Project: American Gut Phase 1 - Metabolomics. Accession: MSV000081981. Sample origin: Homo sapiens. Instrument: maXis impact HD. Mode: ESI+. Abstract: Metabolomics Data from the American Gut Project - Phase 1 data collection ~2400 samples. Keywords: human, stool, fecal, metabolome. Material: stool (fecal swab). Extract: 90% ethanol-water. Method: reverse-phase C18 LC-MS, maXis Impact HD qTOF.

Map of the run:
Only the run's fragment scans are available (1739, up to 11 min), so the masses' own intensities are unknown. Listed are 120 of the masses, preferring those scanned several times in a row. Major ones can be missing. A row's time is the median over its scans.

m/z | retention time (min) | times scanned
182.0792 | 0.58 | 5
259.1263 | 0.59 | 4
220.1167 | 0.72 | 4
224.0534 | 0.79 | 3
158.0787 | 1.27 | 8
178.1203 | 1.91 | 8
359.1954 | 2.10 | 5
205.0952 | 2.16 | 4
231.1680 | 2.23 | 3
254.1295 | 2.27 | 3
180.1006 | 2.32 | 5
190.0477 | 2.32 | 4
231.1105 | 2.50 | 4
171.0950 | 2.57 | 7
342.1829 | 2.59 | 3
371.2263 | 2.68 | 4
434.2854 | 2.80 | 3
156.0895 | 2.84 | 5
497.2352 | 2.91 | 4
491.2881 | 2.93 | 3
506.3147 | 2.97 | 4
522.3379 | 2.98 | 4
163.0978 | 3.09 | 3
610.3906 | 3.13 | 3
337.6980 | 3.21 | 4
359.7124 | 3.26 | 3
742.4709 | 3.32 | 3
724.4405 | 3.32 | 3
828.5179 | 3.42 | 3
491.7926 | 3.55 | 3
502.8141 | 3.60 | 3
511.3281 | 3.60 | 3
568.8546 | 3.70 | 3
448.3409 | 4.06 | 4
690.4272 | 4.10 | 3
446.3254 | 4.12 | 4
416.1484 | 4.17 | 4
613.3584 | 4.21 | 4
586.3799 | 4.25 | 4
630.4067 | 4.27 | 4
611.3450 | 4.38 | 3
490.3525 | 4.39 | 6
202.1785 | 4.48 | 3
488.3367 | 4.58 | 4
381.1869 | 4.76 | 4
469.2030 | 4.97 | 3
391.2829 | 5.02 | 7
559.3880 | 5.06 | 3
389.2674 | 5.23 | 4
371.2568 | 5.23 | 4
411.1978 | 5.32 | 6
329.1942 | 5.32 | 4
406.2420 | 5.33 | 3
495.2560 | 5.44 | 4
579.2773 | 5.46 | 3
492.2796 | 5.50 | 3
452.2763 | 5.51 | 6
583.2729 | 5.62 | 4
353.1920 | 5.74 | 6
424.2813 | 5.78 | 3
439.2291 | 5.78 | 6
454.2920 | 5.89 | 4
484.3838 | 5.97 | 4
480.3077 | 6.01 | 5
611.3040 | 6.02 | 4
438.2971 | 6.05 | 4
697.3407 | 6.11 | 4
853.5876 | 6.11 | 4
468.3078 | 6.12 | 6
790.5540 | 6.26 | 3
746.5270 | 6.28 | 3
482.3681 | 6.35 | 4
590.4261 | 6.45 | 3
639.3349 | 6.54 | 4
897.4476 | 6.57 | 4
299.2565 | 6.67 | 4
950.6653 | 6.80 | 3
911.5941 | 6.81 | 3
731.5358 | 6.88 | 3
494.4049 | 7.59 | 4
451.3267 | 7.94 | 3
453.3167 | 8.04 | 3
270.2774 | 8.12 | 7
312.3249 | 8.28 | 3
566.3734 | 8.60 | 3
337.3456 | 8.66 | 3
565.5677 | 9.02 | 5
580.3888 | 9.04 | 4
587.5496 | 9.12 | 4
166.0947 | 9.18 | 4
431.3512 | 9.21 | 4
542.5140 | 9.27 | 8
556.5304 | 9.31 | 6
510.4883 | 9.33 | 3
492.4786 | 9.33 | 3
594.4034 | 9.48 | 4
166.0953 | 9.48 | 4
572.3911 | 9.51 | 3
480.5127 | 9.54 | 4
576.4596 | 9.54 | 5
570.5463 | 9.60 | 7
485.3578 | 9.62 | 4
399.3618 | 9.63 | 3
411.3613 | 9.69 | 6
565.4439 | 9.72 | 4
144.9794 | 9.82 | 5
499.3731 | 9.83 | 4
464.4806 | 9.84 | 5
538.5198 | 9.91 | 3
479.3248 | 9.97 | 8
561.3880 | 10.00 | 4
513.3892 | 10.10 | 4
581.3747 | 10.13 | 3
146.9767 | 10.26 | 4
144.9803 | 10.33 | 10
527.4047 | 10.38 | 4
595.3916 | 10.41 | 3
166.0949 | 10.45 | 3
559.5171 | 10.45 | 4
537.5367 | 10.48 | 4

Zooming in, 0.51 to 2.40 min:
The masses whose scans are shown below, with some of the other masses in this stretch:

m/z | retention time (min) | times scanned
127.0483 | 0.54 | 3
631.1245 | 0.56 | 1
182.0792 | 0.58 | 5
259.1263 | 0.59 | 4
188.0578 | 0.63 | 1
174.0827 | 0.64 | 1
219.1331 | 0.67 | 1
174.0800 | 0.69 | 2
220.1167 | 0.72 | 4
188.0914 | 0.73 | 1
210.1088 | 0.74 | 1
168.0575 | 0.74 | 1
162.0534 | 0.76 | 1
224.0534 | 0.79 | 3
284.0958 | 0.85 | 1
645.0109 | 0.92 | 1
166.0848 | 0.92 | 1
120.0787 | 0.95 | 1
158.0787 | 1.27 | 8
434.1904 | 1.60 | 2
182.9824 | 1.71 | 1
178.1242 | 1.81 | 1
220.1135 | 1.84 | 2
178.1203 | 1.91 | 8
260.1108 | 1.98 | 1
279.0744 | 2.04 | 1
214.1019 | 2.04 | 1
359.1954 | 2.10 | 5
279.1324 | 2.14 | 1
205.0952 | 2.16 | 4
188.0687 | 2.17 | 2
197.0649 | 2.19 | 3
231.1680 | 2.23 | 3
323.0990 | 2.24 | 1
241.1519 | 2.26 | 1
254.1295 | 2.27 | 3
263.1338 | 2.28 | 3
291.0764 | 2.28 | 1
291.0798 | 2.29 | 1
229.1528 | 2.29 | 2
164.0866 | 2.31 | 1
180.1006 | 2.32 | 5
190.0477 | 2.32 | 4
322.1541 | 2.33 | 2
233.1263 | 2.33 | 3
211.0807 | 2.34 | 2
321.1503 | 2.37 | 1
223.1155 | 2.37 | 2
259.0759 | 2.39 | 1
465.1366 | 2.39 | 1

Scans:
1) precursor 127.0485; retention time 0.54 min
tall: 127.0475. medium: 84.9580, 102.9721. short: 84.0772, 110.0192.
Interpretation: Likely inorganic or metal-containing ion. This scan alone may not settle the call.

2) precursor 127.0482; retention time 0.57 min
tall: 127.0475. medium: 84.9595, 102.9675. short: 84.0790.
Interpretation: Likely inorganic or metal-containing ion. This scan alone may not settle the call.

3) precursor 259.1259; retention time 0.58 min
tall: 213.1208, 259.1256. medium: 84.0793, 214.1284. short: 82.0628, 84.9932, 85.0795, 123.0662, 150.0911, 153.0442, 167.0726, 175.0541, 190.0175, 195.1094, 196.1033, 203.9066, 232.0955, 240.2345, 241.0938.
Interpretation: Precursor loses CH2O2 to 213.1208, CH2O2 + H2O to 195.1094. Formula: undetermined. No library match.

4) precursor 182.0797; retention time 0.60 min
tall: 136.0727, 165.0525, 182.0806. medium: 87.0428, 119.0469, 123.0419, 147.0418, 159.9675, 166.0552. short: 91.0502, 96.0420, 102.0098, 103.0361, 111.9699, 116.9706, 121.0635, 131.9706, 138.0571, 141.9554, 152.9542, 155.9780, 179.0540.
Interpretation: Precursor loses NH3 to 165.0525, H2O + NH3 to 147.0418. Ranked ion formulas (unconfirmed): C7H13NNaO3+, score 0.10. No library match.

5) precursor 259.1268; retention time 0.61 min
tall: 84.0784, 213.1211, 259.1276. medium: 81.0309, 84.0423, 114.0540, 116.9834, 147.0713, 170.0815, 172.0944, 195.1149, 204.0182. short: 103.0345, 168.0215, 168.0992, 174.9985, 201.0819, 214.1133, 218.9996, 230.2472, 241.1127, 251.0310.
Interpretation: Precursor loses CH2O2 to 213.1211. Fragments with one fitting formula: 114.0540 C5H8NO2+. Formula: undetermined. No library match.

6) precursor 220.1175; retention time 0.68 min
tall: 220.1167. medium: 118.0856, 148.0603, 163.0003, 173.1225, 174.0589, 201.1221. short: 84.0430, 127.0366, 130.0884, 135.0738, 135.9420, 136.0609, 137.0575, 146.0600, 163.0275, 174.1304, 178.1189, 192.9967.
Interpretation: Tentative composition C9H18NO5+. This scan alone may not settle the call.

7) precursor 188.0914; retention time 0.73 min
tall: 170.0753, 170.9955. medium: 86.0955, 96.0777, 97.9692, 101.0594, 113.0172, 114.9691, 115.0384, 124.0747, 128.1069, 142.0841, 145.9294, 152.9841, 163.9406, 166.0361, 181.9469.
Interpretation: Tentative composition C8H14NO4+.

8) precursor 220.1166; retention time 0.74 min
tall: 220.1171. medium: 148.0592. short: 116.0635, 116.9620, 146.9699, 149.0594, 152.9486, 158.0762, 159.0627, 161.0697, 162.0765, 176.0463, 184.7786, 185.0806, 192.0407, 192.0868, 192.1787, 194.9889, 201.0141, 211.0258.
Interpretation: Ion C9H18NO5+, likely [M+H]+ of C9H17NO5; structure open. This scan alone may not settle the call.
Possible structures for C9H17NO5 [M+H]+ (probability): 0.31 pantothenic acid, CC(C)(CO)C(O)C(=O)NCCC(=O)O | 0.69 none of these
Peak assignments: 148.0592 C5H10NO4+ (C4H8O lost) | 149.0594 C9H9O2+ | 162.0765 C6H12NO4+ (C3H6O lost) | 185.0806 C9H13O4+ (H2O + NH3 lost) | 192.0868 C7H14NO5+ (C2H4 lost) | 220.1171 C9H18NO5+ precursor

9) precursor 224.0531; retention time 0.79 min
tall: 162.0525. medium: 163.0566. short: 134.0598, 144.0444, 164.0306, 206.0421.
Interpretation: Ranked ion formulas (unconfirmed): C8H9F3NO3+, score 0.38; C8H11NNaO5+, score 0.10. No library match.

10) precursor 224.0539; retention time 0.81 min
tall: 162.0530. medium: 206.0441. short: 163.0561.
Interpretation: Ion formula C10H10NO5+; adduct and structure open. This scan alone may not settle the call.

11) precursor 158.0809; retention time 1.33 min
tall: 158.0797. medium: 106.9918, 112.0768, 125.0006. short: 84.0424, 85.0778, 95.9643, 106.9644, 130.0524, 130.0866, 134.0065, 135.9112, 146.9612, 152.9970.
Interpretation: Ion C7H12NO3+, likely [M+H]+ of C7H11NO3; structure open.

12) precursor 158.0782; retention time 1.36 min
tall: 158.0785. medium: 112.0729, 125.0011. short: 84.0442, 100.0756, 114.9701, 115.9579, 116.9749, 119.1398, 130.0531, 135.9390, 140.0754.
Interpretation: Precursor loses CH2O2 to 112.0729. Fragments with one fitting formula: 84.0442 C4H6NO+. Often a marker: 84.0442 (glutamate or glutamine fragment); isomers are possible. Formula: undetermined. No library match.

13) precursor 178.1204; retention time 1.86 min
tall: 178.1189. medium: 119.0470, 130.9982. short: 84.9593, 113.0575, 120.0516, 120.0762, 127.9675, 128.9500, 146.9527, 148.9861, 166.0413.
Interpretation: Tentative composition C9H17NNaO+. This ion alone may not settle the call.

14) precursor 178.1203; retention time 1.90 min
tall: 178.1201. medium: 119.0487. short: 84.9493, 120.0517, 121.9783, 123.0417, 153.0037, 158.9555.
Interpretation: Tentative composition C9H17NNaO+. This ion alone may not settle the call.

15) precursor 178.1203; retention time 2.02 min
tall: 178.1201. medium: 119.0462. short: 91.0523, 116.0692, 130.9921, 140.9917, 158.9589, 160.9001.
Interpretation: Ion C9H17NNaO+, likely [M+Na]+ of C9H17NO; structure open. This scan alone may not settle the call.
Peak assignments: 119.0462 C6H8NaO+ (C3H9N lost) | 178.1201 C9H17NNaO+ precursor

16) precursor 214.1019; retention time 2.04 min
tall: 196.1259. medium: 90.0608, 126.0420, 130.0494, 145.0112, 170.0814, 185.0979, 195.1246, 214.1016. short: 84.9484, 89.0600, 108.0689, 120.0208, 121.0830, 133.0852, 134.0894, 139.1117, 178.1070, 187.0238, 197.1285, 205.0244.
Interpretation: Fragments with one fitting formula: 139.1117 C9H15O+. Formula: undetermined. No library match.

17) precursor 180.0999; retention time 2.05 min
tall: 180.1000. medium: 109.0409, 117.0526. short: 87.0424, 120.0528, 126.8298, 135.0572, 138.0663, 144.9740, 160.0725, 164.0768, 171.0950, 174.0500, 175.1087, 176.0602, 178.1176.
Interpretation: Tentative composition C8H15NNaO2+. This scan alone may not settle the call.

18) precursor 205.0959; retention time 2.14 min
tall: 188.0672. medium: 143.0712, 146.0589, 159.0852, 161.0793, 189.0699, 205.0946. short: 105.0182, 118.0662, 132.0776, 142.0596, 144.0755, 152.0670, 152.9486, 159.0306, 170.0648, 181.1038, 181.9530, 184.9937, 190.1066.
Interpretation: Tentative composition C11H13N2O2+. This scan alone may not settle the call.

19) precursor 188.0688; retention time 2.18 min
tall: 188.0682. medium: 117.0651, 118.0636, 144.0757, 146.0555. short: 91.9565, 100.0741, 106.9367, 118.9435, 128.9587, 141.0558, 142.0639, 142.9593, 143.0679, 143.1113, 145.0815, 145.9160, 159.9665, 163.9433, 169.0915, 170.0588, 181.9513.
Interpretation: Precursor loses H2O to 170.0588. Formula: undetermined. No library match.

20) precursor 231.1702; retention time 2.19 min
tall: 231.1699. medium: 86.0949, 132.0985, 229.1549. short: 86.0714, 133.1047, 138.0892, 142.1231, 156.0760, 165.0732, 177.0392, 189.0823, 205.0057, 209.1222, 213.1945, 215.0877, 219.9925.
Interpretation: Ion formula C11H23N2O3+; adduct and structure open. This scan alone may not settle the call.

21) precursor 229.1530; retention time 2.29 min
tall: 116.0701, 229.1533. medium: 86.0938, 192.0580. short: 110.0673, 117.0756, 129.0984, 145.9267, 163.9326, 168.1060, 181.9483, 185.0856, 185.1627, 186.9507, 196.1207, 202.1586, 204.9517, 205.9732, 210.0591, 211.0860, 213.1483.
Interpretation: Ion C11H21N2O3+, likely [M+H]+ of C11H20N2O3; structure open. Class: Carboxylic acids and derivatives. This scan alone may not settle the call.
Possible structures for C11H20N2O3 [M+H]+ (probability): 0.08 H-Ile-Pro-OH, CCC(C)C(N)C(=O)N1CCCC1C(=O)O | 0.07 Leucylproline, CC(C)CC(N)C(=O)N1CCCC1C(=O)O | 0.85 none of these
Peak assignments: 116.0701 C5H10NO2+ (C6H11NO lost) | 229.1533 C11H21N2O3+ precursor

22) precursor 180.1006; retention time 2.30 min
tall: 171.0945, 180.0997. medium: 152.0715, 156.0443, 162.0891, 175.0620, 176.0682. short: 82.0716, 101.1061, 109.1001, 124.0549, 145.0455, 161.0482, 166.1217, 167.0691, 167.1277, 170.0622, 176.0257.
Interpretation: Precursor loses H2O to 162.0891. Fragments with one fitting formula: 101.1061 C5H13N2+. Formula: undetermined. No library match.

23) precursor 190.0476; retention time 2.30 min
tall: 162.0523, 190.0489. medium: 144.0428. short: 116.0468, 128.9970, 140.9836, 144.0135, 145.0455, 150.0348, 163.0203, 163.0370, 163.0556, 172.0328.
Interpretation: Precursor loses CO to 162.0523, CH2O2 to 144.0428, C2H2O3 to 116.0468. Formula: undetermined. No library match.

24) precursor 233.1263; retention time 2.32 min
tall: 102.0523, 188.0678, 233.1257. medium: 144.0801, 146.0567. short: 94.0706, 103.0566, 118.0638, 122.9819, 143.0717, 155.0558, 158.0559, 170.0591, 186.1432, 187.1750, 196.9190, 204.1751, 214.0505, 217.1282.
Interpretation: Precursor loses C2H7N to 188.0678. Fragments with one fitting formula: 144.0801 C10H10N+. Formula: undetermined. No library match.

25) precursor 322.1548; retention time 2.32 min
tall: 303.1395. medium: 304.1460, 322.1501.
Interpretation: Ranked ion formulas (unconfirmed): C18H25ClNO2+, score 0.38. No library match.

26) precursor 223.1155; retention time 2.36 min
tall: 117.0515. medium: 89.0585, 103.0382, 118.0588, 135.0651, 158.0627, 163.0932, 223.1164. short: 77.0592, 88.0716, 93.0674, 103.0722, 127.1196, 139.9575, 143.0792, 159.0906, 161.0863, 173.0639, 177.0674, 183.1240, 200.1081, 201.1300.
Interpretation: Precursor loses C2H4O2 to 163.0932. Fragments with one fitting formula: 103.0382 C4H7O3+, 77.0592 C3H9O2+. Formula: undetermined. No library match.

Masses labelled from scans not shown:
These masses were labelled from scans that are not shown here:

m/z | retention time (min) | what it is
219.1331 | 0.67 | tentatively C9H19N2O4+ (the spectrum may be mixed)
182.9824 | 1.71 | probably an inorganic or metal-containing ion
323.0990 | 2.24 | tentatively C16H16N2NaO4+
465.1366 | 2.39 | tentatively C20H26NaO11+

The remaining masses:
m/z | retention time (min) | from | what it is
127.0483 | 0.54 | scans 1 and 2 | probably an inorganic or metal-containing ion
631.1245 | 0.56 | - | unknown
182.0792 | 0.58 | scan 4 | unknown
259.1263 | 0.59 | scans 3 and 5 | unknown
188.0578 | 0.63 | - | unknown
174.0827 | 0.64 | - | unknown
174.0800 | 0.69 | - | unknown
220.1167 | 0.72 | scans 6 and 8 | probably C9H17NO5 [M+H]+
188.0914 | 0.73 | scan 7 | tentatively C8H14NO4+
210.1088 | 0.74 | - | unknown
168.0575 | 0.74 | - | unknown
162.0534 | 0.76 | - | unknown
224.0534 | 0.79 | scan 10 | probably C10H10NO5+
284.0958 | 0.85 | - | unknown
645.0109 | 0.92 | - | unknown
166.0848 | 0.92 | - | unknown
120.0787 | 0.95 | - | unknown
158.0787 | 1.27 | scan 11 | probably C7H11NO3 [M+H]+
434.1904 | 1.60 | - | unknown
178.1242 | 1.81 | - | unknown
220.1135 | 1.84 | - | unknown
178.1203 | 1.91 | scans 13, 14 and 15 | probably C9H17NO [M+Na]+
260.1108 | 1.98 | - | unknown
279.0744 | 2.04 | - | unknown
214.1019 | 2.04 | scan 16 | unknown
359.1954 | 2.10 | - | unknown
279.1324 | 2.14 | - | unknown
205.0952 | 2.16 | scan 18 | tentatively C11H13N2O2+
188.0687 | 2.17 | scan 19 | unknown
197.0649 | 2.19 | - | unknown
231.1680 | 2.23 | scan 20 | probably C11H23N2O3+
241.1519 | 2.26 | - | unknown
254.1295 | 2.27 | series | probably a PEG-type polymer or detergent, one of a series 44.026 Da apart in neutral mass
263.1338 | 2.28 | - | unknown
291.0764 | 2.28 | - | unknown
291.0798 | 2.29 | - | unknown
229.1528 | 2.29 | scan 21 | probably C11H20N2O3 [M+H]+
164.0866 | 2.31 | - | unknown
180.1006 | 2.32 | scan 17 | tentatively C8H15NNaO2+
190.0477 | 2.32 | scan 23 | unknown
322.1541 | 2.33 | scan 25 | unknown
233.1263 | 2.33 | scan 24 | unknown
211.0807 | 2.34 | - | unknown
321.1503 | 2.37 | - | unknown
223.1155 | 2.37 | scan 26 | unknown
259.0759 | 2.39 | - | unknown